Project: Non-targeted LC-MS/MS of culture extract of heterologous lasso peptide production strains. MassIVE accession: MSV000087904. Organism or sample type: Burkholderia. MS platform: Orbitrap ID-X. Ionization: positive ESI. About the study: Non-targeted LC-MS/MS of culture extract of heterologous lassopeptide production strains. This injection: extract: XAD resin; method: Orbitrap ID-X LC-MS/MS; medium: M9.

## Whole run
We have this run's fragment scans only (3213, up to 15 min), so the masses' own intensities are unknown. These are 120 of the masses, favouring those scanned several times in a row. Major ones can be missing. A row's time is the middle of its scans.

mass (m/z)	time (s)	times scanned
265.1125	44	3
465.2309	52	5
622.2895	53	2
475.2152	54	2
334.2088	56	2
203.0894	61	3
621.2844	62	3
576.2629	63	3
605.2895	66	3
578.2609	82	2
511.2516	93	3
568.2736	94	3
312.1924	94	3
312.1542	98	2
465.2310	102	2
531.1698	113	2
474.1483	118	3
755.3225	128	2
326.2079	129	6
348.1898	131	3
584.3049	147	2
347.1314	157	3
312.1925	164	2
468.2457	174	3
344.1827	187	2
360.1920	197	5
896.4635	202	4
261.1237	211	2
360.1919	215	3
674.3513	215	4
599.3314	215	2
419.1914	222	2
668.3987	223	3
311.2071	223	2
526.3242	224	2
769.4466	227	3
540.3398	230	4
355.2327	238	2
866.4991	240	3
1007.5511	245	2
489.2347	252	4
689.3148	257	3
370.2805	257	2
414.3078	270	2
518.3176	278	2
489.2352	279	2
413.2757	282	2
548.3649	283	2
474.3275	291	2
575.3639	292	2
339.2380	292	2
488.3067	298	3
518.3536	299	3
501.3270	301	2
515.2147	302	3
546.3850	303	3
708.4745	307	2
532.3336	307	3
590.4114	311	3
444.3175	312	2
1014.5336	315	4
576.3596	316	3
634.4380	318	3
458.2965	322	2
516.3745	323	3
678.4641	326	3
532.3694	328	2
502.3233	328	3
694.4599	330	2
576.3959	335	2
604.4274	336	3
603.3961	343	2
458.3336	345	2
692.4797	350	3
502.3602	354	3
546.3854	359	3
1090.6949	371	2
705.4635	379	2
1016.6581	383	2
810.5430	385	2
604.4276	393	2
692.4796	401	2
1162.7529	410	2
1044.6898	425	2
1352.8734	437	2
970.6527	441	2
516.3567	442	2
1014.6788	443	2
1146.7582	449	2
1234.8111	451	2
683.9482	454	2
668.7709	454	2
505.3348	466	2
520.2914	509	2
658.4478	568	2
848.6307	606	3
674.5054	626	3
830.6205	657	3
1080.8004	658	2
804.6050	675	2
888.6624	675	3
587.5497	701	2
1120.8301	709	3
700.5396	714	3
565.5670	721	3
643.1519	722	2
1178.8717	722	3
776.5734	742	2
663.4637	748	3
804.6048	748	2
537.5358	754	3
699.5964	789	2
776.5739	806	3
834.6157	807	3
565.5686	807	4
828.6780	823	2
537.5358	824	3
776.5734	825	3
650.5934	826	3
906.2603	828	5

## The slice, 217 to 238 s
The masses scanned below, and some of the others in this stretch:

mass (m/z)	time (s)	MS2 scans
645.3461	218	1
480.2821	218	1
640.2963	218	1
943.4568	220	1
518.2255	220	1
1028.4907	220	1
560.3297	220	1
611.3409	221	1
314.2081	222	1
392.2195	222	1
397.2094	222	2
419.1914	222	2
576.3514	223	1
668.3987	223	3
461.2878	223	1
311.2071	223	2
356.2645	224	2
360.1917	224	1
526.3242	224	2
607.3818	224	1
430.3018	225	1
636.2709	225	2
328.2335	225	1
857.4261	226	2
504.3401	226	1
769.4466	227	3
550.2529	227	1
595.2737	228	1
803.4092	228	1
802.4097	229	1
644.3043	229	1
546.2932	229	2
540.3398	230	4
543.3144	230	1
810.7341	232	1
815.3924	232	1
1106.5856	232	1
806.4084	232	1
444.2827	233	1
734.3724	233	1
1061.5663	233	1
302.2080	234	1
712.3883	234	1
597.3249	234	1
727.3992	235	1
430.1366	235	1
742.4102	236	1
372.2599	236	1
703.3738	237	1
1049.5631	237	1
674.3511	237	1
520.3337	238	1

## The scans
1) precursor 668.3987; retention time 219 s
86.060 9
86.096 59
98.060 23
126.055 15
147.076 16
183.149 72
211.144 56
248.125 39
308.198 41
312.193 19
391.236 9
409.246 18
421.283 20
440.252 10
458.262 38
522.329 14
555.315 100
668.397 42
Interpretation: [M+H]+ of C31H53N7O9; a weak lead is CCC(C)C(N)C(=O)N1CCCC1C(=O)N1CCCC1C(=O)NC(CC(C)C)C(=O)NC(C(=O)NC(CCC(N)=O)C(=O)O)C(C)O or something close to it. Likely class: Polypeptides.
Candidates for C31H53N7O9 [M+H]+, with the chance of each: CCC(C)C(N)C(=O)N1CCCC1C(=O)N1CCCC1C(=O)NC(CC(C)C)C(=O)NC(C(=O)NC(CCC(N)=O)C(=O)O)C(C)O 24%; none of these 76%
Peak formulas, by exact mass: m/z 86.060 C4H8NO+; m/z 86.096 C5H12N+; m/z 98.060 C5H8NO+; m/z 126.055 C6H8NO2+; m/z 147.076 C5H11N2O3+; m/z 183.149 C10H19N2O+; m/z 211.144 C11H19N2O2+; m/z 409.246 C22H35NO6+•; m/z 421.283 C24H39NO5+•; m/z 458.262 C20H36N5O7+; m/z 522.329 C26H44N5O6+; m/z 555.315 C25H43N6O8+; m/z 668.397 C31H54N7O9+ precursor

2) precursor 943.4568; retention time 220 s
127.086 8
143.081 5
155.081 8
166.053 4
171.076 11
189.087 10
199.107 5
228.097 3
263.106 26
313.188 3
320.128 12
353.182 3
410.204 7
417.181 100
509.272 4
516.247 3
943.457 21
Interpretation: Small ions: 171.076 C7H11N2O3+, 143.081 C6H11N2O2+, 127.086 C6H11N2O+. Formula: undetermined. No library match.

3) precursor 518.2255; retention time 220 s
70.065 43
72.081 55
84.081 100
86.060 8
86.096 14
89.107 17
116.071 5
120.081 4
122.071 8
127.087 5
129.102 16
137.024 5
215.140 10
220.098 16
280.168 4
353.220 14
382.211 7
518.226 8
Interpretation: Small ions: 129.102 C6H13N2O+, 127.087 C6H11N2O+, 122.071 C6H8N3+, 116.071 C5H10NO2+, 89.107 C4H13N2+, 86.096 C5H12N+, 86.060 C4H8NO+, 84.081 C5H10N+, 72.081 C4H10N+, 70.065 C4H8N+. Often a marker: 84.081 (lysine or pipecolate immonium), 70.065 (proline immonium); isomers are possible. Formula candidates: C24H32N5O8+, score 0.17. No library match.

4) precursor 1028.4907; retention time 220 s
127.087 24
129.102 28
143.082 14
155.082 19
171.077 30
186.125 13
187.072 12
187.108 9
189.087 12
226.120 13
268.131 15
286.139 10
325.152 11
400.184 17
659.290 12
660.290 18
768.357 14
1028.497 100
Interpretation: Small ions: 171.077 C7H11N2O3+, 155.082 C7H11N2O2+, 143.082 C6H11N2O2+, 129.102 C6H13N2O+, 127.087 C6H11N2O+. Formula: undetermined. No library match.

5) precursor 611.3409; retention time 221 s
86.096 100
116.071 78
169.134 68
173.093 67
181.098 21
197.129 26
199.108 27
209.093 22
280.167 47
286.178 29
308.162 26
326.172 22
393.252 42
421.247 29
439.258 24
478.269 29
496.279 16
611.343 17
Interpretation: Tentative composition C28H47N6O9+.
Candidates for C28H46N6O9 [M+H]+, with the chance of each: CCC(C)C(NC(=O)C(NC(=O)C1CCCN1C(=O)C(N)CCC(=O)O)C(C)C)C(=O)NCC(=O)N1CCCC1C(=O)O (in silico) 11%; none of these 89%
Peak formulas, by exact mass: m/z 86.096 C5H12N+; m/z 116.071 C5H10NO2+; m/z 169.134 C9H17N2O+; m/z 173.093 C7H13N2O3+; m/z 181.098 C9H13N2O2+; m/z 197.129 C10H17N2O2+; m/z 199.108 C9H15N2O3+; m/z 209.093 C10H13N2O3+; m/z 280.167 C16H24O4+•; m/z 326.172 C17H26O6+•; m/z 393.252 C22H35NO5+•; m/z 421.247 C23H35NO6+•; m/z 439.258 C26H35N2O4+; m/z 611.343 C28H47N6O9+ precursor

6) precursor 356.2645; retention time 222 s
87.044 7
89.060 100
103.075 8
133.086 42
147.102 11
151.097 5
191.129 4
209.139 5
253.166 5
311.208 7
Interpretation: Tentative composition C16H38NO7+. Likely class: Organooxygen compounds.
Peak formulas, by exact mass: m/z 87.044 C4H7O2+; m/z 89.060 C4H9O2+; m/z 103.075 C5H11O2+; m/z 147.102 C7H15O3+; m/z 151.097 C6H15O4+; m/z 209.139 C9H21O5+

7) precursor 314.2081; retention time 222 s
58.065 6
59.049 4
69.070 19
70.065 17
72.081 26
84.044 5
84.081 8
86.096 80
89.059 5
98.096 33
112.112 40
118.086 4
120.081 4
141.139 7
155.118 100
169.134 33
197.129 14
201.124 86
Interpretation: Likely formula C15H27N3O4 ([M+H]+, ion C15H28N3O4+). Likely class: Carboxylic acids and derivatives.
Peak formulas, by exact mass: m/z 58.065 C3H8N+; m/z 59.049 C3H7O+; m/z 69.070 C5H9+; m/z 70.065 C4H8N+; m/z 72.081 C4H10N+; m/z 84.044 C4H6NO+; m/z 84.081 C5H10N+; m/z 86.096 C5H12N+; m/z 98.096 C6H12N+; m/z 112.112 C7H14N+; m/z 118.086 C5H12NO2+; m/z 120.081 C8H10N+; m/z 141.139 C8H17N2+; m/z 155.118 C8H15N2O+; m/z 169.134 C9H17N2O+; m/z 197.129 C10H17N2O2+; m/z 201.124 C9H17N2O3+

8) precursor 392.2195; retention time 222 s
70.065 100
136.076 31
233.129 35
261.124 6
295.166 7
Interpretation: Likely formula C20H29N3O5 ([M+H]+, ion C20H30N3O5+).
Candidates for C20H29N3O5 [M+H]+, with the chance of each: Pro-Tyr-Leu, CC(C)CC(NC(=O)C(Cc1ccc(O)cc1)NC(=O)C1CCCN1)C(=O)O 22%; Pro-Tyr-Ile, CCC(C)C(NC(=O)C(Cc1ccc(O)cc1)NC(=O)C1CCCN1)C(=O)O 16%; none of these 62%
Peak formulas, by exact mass: m/z 70.065 C4H8N+; m/z 136.076 C8H10NO+; m/z 233.129 C13H17N2O2+; m/z 261.124 C14H17N2O3+; m/z 295.166 C15H23N2O4+ (C5H7NO lost)

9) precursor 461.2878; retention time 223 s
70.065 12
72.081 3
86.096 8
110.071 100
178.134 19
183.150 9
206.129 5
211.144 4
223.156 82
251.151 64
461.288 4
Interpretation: Small ions: 110.071 C5H8N3+, 86.096 C5H12N+, 70.065 C4H8N+. Often a marker: 110.071 (histidine immonium); isomers are possible. Formula candidates: C23H37N6O4+, score 0.15. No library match.

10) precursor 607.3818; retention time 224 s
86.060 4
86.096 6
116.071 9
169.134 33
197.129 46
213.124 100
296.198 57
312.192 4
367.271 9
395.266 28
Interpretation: [M+H]+ of C30H50N6O7; a weak lead is CC(C)C(NC(=O)C1CCCN1)C(=O)NC(C(=O)NC(C(=O)N1CCCC1C(=O)N1CCCC1C(=O)O)C(C)C)C(C)C or something close to it. Likely class: Polypeptides.
Peak formulas, by exact mass: m/z 86.096 C5H12N+; m/z 116.071 C5H10NO2+; m/z 169.134 C9H17N2O+; m/z 197.129 C10H17N2O2+; m/z 213.124 C10H17N2O3+; m/z 296.198 C15H26N3O3+; m/z 367.271 C19H35N4O3+; m/z 395.266 C20H35N4O4+

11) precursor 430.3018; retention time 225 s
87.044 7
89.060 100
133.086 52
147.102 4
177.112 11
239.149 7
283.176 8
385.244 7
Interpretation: Tentative composition C19H44NO9+.
Candidates for C19H40O9 [M+NH4]+, with the chance of each: CC(C)OCCOCCOCCOCCOCCOCCOCCOCCO 12%; CCCOCCOCCOCCOCCOCCOCCOCCOCCO 4%; none of these 84%
Peak formulas, by exact mass: m/z 87.044 C4H7O2+; m/z 89.060 C4H9O2+; m/z 239.149 C10H23O6+; m/z 283.176 C12H27O7+; m/z 385.244 C17H37O9+ (C2H7N lost)

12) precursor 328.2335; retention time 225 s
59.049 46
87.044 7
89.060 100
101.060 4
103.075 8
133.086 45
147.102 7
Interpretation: Tentatively COCCOCCOCCOCCOCCOCCOC (C14H30O7, [M+NH4]+). Likely class: Organooxygen compounds.
Candidates for C14H30O7 [M+NH4]+, with the chance of each: COCCOCCOCCOCCOCCOCCOC 59%; none of these 41%
Peak formulas, by exact mass: m/z 59.049 C3H7O+; m/z 87.044 C4H7O2+; m/z 89.060 C4H9O2+; m/z 103.075 C5H11O2+; m/z 147.102 C7H15O3+

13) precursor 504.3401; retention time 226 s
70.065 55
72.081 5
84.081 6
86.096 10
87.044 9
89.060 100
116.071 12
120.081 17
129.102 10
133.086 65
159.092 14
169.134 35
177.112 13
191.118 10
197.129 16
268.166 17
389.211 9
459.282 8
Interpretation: Tentative composition C22H50NO11+. Likely class: Organooxygen compounds. This scan alone may not settle the call.
Peak formulas, by exact mass: m/z 87.044 C4H7O2+; m/z 89.060 C4H9O2+; m/z 268.166 C15H24O4+•

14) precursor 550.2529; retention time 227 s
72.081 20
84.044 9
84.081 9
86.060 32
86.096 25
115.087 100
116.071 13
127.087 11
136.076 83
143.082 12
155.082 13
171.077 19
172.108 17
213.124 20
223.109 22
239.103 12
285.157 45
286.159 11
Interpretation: Likely formula C25H35N5O9 ([M+H]+, ion C25H36N5O9+).
Peak formulas, by exact mass: m/z 72.081 C4H10N+; m/z 84.044 C4H6NO+; m/z 84.081 C5H10N+; m/z 86.060 C4H8NO+; m/z 86.096 C5H12N+; m/z 115.087 C5H11N2O+; m/z 116.071 C5H10NO2+; m/z 127.087 C6H11N2O+; m/z 136.076 C8H10NO+; m/z 143.082 C6H11N2O2+; m/z 155.082 C7H11N2O2+; m/z 171.077 C7H11N2O3+; m/z 172.108 C7H14N3O2+; m/z 213.124 C10H17N2O3+; m/z 223.109 C11H15N2O3+; m/z 239.103 C11H15N2O4+; m/z 285.157 C14H23NO5+•

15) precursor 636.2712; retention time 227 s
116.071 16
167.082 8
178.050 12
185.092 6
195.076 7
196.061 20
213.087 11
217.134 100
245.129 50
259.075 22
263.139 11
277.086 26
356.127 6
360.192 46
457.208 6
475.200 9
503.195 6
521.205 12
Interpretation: Likely formula C29H41N5O9S ([M+H]+, ion C29H42N5O9S+). Likely class: Polypeptides.
Candidates for C29H41N5O9S [M+H]+, with the chance of each: CS(=O)CCC(NC(=O)C(N)CCC(=O)O)C(=O)N1CCCC1C(=O)NC(Cc1ccccc1)C(=O)N1CCCC1C(=O)O (in silico) 22%; none of these 78%
Peak formulas, by exact mass: m/z 116.071 C5H10NO2+; m/z 167.082 C8H11N2O2+; m/z 178.050 C9H8NO3+; m/z 185.092 C8H13N2O3+; m/z 195.076 C9H11N2O3+; m/z 196.061 C9H10NO4+; m/z 213.087 C9H13N2O4+; m/z 217.134 C13H17N2O+; m/z 245.129 C14H17N2O2+; m/z 263.139 C14H19N2O3+; m/z 356.127 C15H22N3O5S+; m/z 457.208 C23H29N4O6+; m/z 503.195 C24H31N4O6S+; m/z 521.205 C24H33N4O7S+

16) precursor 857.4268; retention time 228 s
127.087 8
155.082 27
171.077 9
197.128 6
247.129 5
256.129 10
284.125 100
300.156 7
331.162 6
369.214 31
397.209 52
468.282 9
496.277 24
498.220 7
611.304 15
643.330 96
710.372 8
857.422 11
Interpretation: Likely formula C37H60N8O15 ([M+H]+, ion C37H61N8O15+).
Peak formulas, by exact mass: m/z 127.087 C6H11N2O+; m/z 155.082 C7H11N2O2+; m/z 171.077 C7H11N2O3+; m/z 197.128 C10H17N2O2+; m/z 247.129 C10H19N2O5+; m/z 256.129 C11H18N3O4+; m/z 468.282 C22H38N5O6+; m/z 857.422 C37H61N8O15+ precursor

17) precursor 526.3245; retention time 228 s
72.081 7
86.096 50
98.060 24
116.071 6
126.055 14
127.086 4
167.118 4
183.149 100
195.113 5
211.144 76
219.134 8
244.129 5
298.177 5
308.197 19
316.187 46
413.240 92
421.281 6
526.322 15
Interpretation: Likely formula C25H43N5O7 ([M+H]+, ion C25H44N5O7+). Likely class: Polypeptides.
Candidates for C25H43N5O7 [M+H]+, with the chance of each: CC(C)CC(N)C(=O)N1CCCC1C(=O)N1CCCC1C(=O)NC(C(=O)NC(C(=O)O)C(C)C)C(C)O (in silico) 6%; CCC(C)C(N)C(=O)N1CCCC1C(=O)N1CCCC1C(=O)NC(C(=O)NC(C(=O)O)C(C)C)C(C)O (in silico) 5%; none of these 89%
Peak formulas, by exact mass: m/z 72.081 C4H10N+; m/z 86.096 C5H12N+; m/z 98.060 C5H8NO+; m/z 116.071 C5H10NO2+; m/z 126.055 C6H8NO2+; m/z 127.086 C6H11N2O+; m/z 183.149 C10H19N2O+; m/z 195.113 C10H15N2O2+; m/z 211.144 C11H19N2O2+; m/z 219.134 C9H19N2O4+; m/z 244.129 C10H18N3O4+; m/z 298.177 C14H24N3O4+; m/z 308.197 C16H26N3O3+; m/z 316.187 C14H26N3O5+; m/z 413.240 C19H33N4O6+; m/z 421.281 C22H37N4O4+; m/z 526.322 C25H44N5O7+ precursor

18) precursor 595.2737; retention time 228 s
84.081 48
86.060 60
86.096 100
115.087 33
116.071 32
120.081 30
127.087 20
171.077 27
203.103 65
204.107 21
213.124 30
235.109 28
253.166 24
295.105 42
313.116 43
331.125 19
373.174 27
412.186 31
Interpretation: Small ions: 171.077 C7H11N2O3+, 127.087 C6H11N2O+, 120.081 C8H10N+, 116.071 C5H10NO2+, 115.087 C5H11N2O+, 86.096 C5H12N+, 86.060 C4H8NO+, 84.081 C5H10N+. Often a marker: 120.081 (phenylalanine immonium), 86.096 (leucine or isoleucine immonium), 84.081 (lysine or pipecolate immonium); isomers are possible. Formula: undetermined. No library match.

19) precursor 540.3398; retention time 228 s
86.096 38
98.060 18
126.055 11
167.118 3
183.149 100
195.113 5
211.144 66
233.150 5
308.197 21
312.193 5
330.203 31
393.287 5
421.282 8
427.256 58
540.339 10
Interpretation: Likely formula C26H45N5O7 ([M+H]+, ion C26H46N5O7+). Likely class: Polypeptides.
Candidates for C26H45N5O7 [M+H]+, with the chance of each: CCC(C)C(N)C(=O)N1CCCC1C(=O)N1CCCC1C(=O)NC(CC(C)C)C(=O)NC(C(=O)O)C(C)O 46%; CCC(C)C(N)C(=O)N1CCCC1C(=O)N1CCCC1C(=O)NC(C(=O)NC(C(=O)O)C(C)O)C(C)CC (in silico) 4%; CC(C)CC(N)C(=O)N1CCCC1C(=O)N1CCCC1C(=O)NC(CC(C)C)C(=O)NC(C(=O)O)C(C)O (in silico) 3%; none of these 47%
Peak formulas, by exact mass: m/z 86.096 C5H12N+; m/z 98.060 C5H8NO+; m/z 126.055 C6H8NO2+; m/z 183.149 C10H19N2O+; m/z 195.113 C10H15N2O2+; m/z 211.144 C11H19N2O2+; m/z 233.150 C10H21N2O4+; m/z 308.197 C16H26N3O3+; m/z 312.193 C15H26N3O4+; m/z 330.203 C15H28N3O5+; m/z 393.287 C21H37N4O3+; m/z 421.282 C22H37N4O4+; m/z 427.256 C20H35N4O6+; m/z 540.339 C26H46N5O7+ precursor

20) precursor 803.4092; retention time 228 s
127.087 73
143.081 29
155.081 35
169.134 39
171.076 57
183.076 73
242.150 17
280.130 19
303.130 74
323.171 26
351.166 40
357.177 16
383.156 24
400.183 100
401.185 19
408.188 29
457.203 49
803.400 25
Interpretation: Small ions: 171.076 C7H11N2O3+, 169.134 C9H17N2O+, 155.081 C7H11N2O2+, 143.081 C6H11N2O2+, 127.087 C6H11N2O+. Formula: undetermined. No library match.

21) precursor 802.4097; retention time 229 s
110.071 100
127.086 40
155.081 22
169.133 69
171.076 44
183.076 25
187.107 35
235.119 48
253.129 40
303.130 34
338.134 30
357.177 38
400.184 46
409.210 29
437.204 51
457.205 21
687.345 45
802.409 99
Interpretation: Likely formula C37H55N9O11 ([M+H]+, ion C37H56N9O11+).
Peak formulas, by exact mass: m/z 110.071 C5H8N3+; m/z 127.086 C6H11N2O+; m/z 155.081 C7H11N2O2+; m/z 169.133 C9H17N2O+; m/z 171.076 C7H11N2O3+; m/z 183.076 C8H11N2O3+; m/z 187.107 C8H15N2O3+; m/z 235.119 C11H15N4O2+; m/z 253.129 C11H17N4O3+; m/z 303.130 C11H19N4O6+; m/z 338.134 C15H20N3O6+; m/z 357.177 C15H25N4O6+; m/z 457.205 C18H29N6O8+; m/z 687.345 C32H47N8O9+; m/z 802.409 C37H56N9O11+ precursor

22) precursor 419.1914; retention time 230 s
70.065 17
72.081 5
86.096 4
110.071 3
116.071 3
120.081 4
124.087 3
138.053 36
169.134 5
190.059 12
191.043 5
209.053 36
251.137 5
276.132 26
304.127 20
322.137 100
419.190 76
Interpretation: Tentative composition C18H28N4NaO6+.
Peak formulas, by exact mass: m/z 70.065 C4H8N+; m/z 72.081 C4H10N+; m/z 86.096 C5H12N+; m/z 138.053 C5H9NNaO2+; m/z 169.134 C9H17N2O+; m/z 190.059 C7H9N3NaO2+; m/z 191.043 C7H8N2NaO3+; m/z 209.053 C7H10N2NaO4+; m/z 251.137 C11H20N2NaO3+; m/z 276.132 C12H19N3NaO3+; m/z 304.127 C13H19N3NaO4+; m/z 322.137 C13H21N3NaO5+ (C5H7NO lost); m/z 419.190 C18H28N4NaO6+ precursor

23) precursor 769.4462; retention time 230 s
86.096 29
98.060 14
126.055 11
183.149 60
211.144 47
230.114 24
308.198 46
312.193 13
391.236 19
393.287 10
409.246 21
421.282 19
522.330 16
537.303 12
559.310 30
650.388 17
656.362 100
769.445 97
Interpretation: [M+H]+ of C35H60N8O11; a weak lead is CCC(C)C(N)C(=O)N1CCCC1C(=O)N1CCCC1C(=O)NC(CC(C)C)C(=O)NC(C(=O)NC(CCC(N)=O)C(=O)NC(C(=O)O)C(C)O)C(C)O or something close to it. Likely class: Polypeptides.
Candidates for C35H60N8O11 [M+H]+, with the chance of each: CCC(C)C(N)C(=O)N1CCCC1C(=O)N1CCCC1C(=O)NC(CC(C)C)C(=O)NC(C(=O)NC(CCC(N)=O)C(=O)NC(C(=O)O)C(C)O)C(C)O 11%; none of these 89%
Peak formulas, by exact mass: m/z 86.096 C5H12N+; m/z 98.060 C5H8NO+; m/z 126.055 C6H8NO2+; m/z 183.149 C10H19N2O+; m/z 211.144 C11H19N2O2+; m/z 308.198 C16H26N3O3+; m/z 391.236 C21H27N8+; m/z 522.330 C26H44N5O6+; m/z 650.388 C31H52N7O8+; m/z 656.362 C29H50N7O10+; m/z 769.445 C35H61N8O11+ precursor

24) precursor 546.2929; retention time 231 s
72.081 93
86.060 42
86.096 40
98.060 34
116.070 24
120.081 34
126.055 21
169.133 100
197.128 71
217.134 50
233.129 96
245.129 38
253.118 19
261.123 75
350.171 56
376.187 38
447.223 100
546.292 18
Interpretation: Tentative composition C27H40N5O7+.
Candidates for C27H39N5O7 [M+H]+, with the chance of each: CC(N)C(=O)NC(C(=O)N1CCCC1C(=O)NC(Cc1ccc(O)cc1)C(=O)N1CCCC1C(=O)O)C(C)C 13%; none of these 87%
Peak formulas, by exact mass: m/z 72.081 C4H10N+; m/z 86.060 C4H8NO+; m/z 86.096 C5H12N+; m/z 98.060 C5H8NO+; m/z 116.070 C5H10NO2+; m/z 120.081 C8H10N+; m/z 126.055 C6H8NO2+; m/z 169.133 C9H17N2O+; m/z 197.128 C10H17N2O2+; m/z 217.134 C13H17N2O+; m/z 233.129 C13H17N2O2+; m/z 245.129 C14H17N2O2+; m/z 253.118 C12H17N2O4+; m/z 261.123 C14H17N2O3+; m/z 350.171 C17H24N3O5+; m/z 376.187 C19H26N3O5+; m/z 447.223 C22H31N4O6+ (C5H9NO lost); m/z 546.292 C27H40N5O7+ precursor

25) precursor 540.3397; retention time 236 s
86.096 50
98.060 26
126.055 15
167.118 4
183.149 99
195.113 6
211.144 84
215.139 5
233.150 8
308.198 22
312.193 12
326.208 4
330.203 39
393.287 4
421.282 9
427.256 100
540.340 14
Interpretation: Likely formula C26H45N5O7 ([M+H]+, ion C26H46N5O7+). Likely class: Polypeptides.
Candidates for C26H45N5O7 [M+H]+, with the chance of each: CCC(C)C(N)C(=O)N1CCCC1C(=O)N1CCCC1C(=O)NC(CC(C)C)C(=O)NC(C(=O)O)C(C)O 46%; CCC(C)C(N)C(=O)N1CCCC1C(=O)N1CCCC1C(=O)NC(C(=O)NC(C(=O)O)C(C)O)C(C)CC (in silico) 4%; CC(C)CC(N)C(=O)N1CCCC1C(=O)N1CCCC1C(=O)NC(CC(C)C)C(=O)NC(C(=O)O)C(C)O (in silico) 3%; none of these 47%
Peak formulas, by exact mass: m/z 86.096 C5H12N+; m/z 98.060 C5H8NO+; m/z 126.055 C6H8NO2+; m/z 183.149 C10H19N2O+; m/z 195.113 C10H15N2O2+; m/z 211.144 C11H19N2O2+; m/z 215.139 C10H19N2O3+; m/z 233.150 C10H21N2O4+; m/z 308.198 C18H28O4+•; m/z 312.193 C15H26N3O4+; m/z 326.208 C16H28N3O4+; m/z 330.203 C15H28N3O5+; m/z 540.340 C26H46N5O7+ precursor

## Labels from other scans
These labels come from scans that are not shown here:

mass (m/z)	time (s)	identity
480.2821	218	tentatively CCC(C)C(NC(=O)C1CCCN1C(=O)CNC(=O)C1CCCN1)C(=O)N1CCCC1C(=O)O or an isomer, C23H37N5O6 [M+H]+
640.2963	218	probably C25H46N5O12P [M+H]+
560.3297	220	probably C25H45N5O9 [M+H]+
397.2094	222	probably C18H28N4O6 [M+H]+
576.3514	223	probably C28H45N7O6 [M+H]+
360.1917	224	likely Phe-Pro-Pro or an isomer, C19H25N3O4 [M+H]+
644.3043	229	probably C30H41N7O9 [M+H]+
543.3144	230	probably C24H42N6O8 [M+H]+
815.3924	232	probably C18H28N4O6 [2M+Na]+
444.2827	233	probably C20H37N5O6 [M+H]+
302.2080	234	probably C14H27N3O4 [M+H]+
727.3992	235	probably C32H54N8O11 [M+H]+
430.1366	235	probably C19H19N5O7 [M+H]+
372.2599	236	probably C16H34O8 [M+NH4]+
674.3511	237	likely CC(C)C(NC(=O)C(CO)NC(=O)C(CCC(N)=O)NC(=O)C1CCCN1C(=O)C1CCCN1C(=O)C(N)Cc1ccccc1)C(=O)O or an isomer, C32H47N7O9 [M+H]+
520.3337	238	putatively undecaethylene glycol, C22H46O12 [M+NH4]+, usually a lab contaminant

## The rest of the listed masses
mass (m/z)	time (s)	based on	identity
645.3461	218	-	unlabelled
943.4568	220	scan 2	unlabelled
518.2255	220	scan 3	unlabelled
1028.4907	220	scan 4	unlabelled
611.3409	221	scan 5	tentatively C28H47N6O9+
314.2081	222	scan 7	probably C15H27N3O4 [M+H]+
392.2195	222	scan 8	probably C20H29N3O5 [M+H]+
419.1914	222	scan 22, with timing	probably [M+Na]+ of the molecule that gives 397.2094 (C18H28N4O6)
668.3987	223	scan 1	tentatively CCC(C)C(N)C(=O)N1CCCC1C(=O)N1CCCC1C(=O)NC(CC(C)C)C(=O)NC(C(=O)NC(CCC(N)=O)C(=O)O)C(C)O or an isomer, C31H53N7O9 [M+H]+
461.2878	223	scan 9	unlabelled
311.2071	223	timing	probably [M+H]+ of the molecule that gives 328.2335 (tentatively COCCOCCOCCOCCOCCOCCOC), usually a lab contaminant
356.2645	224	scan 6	tentatively C16H38NO7+
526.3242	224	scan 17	probably C25H43N5O7 [M+H]+
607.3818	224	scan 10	tentatively CC(C)C(NC(=O)C1CCCN1)C(=O)NC(C(=O)NC(C(=O)N1CCCC1C(=O)N1CCCC1C(=O)O)C(C)C)C(C)C or an isomer, C30H50N6O7 [M+H]+
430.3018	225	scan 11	tentatively C19H44NO9+
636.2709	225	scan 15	probably C29H41N5O9S [M+H]+
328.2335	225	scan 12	tentatively COCCOCCOCCOCCOCCOCCOC, C14H30O7 [M+NH4]+, usually a lab contaminant
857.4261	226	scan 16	probably C37H60N8O15 [M+H]+
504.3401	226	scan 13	tentatively C22H50NO11+
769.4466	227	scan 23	tentatively CCC(C)C(N)C(=O)N1CCCC1C(=O)N1CCCC1C(=O)NC(CC(C)C)C(=O)NC(C(=O)NC(CCC(N)=O)C(=O)NC(C(=O)O)C(C)O)C(C)O or an isomer, C35H60N8O11 [M+H]+
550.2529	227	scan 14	probably C25H35N5O9 [M+H]+
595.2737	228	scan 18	unlabelled
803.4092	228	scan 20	unlabelled
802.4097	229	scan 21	probably C37H55N9O11 [M+H]+
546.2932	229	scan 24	tentatively C27H40N5O7+
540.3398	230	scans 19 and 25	probably C26H45N5O7 [M+H]+
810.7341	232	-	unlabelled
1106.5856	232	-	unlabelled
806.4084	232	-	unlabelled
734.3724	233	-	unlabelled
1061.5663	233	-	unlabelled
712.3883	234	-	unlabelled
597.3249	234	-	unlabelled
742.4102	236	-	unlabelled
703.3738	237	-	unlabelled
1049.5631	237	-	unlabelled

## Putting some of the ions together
- At 222 s, 2 masses probably come from one molecule, C18H28N4O6: 397.2094 [M+H]+ and 419.1914 [M+Na]+.
- At 225 s, 2 masses probably come from one molecule, tentatively COCCOCCOCCOCCOCCOCCOC (C14H30O7), usually a lab contaminant: 328.2335 [M+NH4]+ and 311.2071 [M+H]+.